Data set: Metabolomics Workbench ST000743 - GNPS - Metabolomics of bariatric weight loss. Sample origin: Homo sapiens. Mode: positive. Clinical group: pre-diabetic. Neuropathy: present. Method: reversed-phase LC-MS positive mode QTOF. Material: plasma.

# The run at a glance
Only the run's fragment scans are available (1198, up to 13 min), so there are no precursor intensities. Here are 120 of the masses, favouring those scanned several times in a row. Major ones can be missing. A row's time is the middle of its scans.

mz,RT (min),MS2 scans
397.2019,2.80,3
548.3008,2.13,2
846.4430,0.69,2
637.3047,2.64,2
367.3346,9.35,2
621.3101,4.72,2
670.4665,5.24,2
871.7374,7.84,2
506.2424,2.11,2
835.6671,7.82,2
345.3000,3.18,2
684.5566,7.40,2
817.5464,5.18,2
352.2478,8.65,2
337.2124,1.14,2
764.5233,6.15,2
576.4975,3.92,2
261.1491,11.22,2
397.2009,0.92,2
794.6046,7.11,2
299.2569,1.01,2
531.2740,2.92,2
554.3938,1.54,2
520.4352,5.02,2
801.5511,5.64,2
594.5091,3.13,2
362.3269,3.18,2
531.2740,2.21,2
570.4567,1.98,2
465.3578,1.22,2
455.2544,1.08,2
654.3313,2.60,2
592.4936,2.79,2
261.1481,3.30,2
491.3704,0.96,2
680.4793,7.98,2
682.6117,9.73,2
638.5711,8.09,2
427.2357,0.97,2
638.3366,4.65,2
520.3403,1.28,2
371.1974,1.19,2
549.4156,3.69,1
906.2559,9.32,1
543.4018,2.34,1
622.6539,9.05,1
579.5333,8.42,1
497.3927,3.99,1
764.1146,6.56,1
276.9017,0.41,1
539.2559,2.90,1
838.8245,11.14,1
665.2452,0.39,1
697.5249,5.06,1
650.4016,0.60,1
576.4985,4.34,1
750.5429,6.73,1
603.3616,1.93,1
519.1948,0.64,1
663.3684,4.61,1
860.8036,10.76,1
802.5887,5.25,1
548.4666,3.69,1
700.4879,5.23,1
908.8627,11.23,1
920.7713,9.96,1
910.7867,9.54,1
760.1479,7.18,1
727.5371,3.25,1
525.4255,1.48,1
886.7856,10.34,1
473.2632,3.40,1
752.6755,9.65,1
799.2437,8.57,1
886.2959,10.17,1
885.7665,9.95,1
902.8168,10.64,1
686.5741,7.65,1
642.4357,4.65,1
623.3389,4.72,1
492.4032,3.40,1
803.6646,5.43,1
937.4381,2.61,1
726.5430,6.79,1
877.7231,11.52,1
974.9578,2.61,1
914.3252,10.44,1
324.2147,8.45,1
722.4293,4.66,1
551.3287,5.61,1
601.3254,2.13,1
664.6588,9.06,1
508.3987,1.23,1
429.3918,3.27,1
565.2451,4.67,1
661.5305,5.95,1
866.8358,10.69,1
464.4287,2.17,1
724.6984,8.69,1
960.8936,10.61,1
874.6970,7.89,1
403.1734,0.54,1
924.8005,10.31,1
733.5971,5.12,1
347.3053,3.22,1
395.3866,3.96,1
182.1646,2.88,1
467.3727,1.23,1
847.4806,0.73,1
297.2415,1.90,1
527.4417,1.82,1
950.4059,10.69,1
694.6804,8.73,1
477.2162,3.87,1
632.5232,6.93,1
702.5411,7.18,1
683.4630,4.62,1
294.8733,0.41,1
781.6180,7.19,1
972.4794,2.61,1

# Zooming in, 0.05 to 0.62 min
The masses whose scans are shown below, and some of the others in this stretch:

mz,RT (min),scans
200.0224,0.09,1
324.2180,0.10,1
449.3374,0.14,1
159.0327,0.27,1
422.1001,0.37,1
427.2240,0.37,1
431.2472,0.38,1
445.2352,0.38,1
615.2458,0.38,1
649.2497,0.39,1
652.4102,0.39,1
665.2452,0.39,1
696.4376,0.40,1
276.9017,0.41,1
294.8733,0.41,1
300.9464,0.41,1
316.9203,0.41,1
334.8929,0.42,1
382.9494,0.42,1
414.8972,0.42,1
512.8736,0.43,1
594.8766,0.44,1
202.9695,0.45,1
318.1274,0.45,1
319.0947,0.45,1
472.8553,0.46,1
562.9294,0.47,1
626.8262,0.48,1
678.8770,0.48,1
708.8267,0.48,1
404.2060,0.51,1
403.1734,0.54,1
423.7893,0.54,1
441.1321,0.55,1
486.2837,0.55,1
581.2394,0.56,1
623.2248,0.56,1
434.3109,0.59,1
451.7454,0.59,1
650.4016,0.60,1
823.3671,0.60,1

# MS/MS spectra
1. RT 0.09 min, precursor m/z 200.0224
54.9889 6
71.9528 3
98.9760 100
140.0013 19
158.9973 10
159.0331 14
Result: Likely calcium adduct ion: CaC6H10NO4+.

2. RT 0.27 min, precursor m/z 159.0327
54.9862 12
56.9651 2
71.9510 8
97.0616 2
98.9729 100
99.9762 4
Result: Reads as inorganic or metal-containing ion.

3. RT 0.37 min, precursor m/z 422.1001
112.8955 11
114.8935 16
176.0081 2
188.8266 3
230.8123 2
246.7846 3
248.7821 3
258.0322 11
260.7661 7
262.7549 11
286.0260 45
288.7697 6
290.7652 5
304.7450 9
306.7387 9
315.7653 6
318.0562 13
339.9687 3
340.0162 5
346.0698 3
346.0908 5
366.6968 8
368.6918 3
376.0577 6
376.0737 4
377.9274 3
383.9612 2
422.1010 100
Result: [M+H]+ of C20H20ClNO7, probably O-Des[2-aminoethyl]-O-carboxymethyl dehydroamlodipine, CCOC(=O)c1c(COCC(=O)O)nc(C)c(C(=O)OC)c1-c1ccccc1Cl.

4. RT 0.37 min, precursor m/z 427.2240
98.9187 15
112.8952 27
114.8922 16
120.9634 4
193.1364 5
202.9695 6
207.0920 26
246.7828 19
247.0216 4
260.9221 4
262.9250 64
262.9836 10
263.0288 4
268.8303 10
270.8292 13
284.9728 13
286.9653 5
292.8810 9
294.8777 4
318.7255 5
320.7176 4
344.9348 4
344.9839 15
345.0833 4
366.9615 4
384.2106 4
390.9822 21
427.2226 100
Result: Best ion formula, uncertain: C25H27N6O+. Much of the strong signal is not assigned to this ion.

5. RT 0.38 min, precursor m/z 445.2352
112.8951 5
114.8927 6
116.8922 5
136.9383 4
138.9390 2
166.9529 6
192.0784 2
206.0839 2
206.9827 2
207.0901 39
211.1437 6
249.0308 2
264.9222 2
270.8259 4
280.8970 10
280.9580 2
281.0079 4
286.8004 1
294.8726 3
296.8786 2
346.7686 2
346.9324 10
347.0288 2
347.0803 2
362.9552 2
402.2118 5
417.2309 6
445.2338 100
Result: Best ion formula, uncertain: C25H29N6O2+.

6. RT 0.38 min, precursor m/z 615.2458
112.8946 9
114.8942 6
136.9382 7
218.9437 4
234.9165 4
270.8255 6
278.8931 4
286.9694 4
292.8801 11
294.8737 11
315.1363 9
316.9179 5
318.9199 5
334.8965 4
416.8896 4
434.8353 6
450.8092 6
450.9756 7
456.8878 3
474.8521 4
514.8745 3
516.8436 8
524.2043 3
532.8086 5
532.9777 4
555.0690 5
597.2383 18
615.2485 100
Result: Ion C33H35N4O8+, likely [M+H]+ of C33H34N4O8; structure open.

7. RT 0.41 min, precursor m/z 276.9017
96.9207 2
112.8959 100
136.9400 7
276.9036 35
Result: Likely salt cluster ion: C4H6O4ClNa2K2+.

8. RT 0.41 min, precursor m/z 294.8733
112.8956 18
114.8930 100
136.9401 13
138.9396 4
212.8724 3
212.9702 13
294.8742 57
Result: Reads as inorganic or metal-containing ion.

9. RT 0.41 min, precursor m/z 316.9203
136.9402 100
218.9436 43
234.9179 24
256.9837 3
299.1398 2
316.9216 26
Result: Likely salt cluster ion: C4H9O8PNaK2+.

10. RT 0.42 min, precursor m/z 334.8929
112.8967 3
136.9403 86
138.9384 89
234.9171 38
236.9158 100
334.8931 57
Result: Reads as inorganic or metal-containing ion.

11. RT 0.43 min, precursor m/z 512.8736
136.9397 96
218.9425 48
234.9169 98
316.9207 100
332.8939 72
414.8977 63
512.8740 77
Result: Reads as inorganic or metal-containing ion.

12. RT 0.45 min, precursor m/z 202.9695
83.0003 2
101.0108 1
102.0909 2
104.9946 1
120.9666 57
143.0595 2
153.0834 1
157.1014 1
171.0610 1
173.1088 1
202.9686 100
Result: Likely salt cluster ion: C4H6O4Na2K+.

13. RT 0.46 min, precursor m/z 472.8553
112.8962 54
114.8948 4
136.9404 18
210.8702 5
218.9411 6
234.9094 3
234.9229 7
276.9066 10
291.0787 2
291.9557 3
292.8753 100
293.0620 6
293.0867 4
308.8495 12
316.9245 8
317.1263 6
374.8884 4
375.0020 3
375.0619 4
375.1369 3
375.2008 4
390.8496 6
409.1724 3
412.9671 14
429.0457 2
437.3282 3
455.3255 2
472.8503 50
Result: Reads as inorganic or metal-containing ion.

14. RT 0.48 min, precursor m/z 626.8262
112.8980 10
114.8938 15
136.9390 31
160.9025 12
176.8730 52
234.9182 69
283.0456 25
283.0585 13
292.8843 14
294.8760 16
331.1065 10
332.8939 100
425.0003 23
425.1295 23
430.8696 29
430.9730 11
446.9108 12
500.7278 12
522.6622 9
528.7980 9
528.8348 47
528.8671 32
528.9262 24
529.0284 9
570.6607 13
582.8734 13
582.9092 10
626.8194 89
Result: Reads as inorganic or metal-containing ion.

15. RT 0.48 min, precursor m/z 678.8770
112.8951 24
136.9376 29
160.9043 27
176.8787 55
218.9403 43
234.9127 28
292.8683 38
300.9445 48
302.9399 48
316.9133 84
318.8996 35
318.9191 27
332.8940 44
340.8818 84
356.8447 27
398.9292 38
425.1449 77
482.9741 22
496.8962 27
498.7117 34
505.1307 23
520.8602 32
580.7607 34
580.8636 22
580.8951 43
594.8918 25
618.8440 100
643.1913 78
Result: Reads as inorganic or metal-containing ion.

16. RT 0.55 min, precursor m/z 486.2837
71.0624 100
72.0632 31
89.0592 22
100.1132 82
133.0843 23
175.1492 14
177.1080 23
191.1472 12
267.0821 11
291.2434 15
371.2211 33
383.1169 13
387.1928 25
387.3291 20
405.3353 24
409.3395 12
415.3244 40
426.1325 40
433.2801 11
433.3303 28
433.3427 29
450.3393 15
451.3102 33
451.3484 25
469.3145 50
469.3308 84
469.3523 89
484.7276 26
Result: Low-mass fragments fit 89.0592 C4H9O2+. Formula: undetermined. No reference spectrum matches.

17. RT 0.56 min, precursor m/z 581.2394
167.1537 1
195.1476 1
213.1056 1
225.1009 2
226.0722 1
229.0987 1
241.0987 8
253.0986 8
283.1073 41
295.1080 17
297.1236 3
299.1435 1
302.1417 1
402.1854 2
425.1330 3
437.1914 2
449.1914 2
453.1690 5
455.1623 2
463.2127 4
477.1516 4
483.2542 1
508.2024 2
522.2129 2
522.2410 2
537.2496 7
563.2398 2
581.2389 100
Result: Best ion formula, uncertain: C33H33N4O6+.
Annotated peaks: m/z 253.0986 C15H13N2O2+; m/z 283.1073 C16H15N2O3+; m/z 295.1080 C17H15N2O3+; m/z 297.1236 C17H17N2O3+; m/z 402.1854 C29H24NO+ loss of C4H9N3O5; m/z 522.2410 C32H32N3O4+ loss of CHNO2; m/z 537.2496 C32H33N4O4+ loss of CO2; m/z 581.2389 C33H33N4O6+ (precursor)

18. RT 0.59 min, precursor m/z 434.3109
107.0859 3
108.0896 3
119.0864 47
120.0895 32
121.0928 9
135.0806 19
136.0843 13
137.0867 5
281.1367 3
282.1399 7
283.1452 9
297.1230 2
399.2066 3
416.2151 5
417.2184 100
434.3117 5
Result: Low-mass fragments fit 135.0806 C9H11O+, 119.0864 C9H11+. Formula: undetermined. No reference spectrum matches.

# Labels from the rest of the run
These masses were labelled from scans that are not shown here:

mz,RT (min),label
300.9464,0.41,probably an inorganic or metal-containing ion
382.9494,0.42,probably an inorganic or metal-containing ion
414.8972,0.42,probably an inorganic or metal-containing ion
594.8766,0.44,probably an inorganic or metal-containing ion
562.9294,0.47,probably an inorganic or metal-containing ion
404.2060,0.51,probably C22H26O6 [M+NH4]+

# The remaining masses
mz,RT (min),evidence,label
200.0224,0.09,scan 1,probably a calcium adduct ion
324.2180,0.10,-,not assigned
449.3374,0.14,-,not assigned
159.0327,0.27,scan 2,probably an inorganic or metal-containing ion
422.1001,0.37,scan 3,"likely O-Des[2-aminoethyl]-O-carboxymethyl dehydroamlodipine, C20H20ClNO7 [M+H]+"
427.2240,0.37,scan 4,tentatively C25H27N6O+ (the spectrum may be mixed)
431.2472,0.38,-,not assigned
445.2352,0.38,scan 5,tentatively C25H29N6O2+
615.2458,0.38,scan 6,probably C33H34N4O8 [M+H]+
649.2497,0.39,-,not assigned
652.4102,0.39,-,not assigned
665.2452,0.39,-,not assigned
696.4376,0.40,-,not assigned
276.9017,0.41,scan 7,probably a salt cluster ion
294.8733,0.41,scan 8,probably an inorganic or metal-containing ion
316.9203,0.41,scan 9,probably a salt cluster ion
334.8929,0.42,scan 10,probably an inorganic or metal-containing ion
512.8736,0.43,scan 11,probably an inorganic or metal-containing ion
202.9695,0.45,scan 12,probably a salt cluster ion
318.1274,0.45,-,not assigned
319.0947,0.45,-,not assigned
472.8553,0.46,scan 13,probably an inorganic or metal-containing ion
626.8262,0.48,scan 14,probably an inorganic or metal-containing ion
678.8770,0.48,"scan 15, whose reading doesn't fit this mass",not assigned
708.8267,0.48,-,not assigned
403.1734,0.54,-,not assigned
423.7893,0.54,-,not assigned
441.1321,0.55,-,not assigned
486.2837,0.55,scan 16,not assigned
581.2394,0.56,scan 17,tentatively C33H33N4O6+
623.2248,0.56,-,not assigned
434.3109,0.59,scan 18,not assigned
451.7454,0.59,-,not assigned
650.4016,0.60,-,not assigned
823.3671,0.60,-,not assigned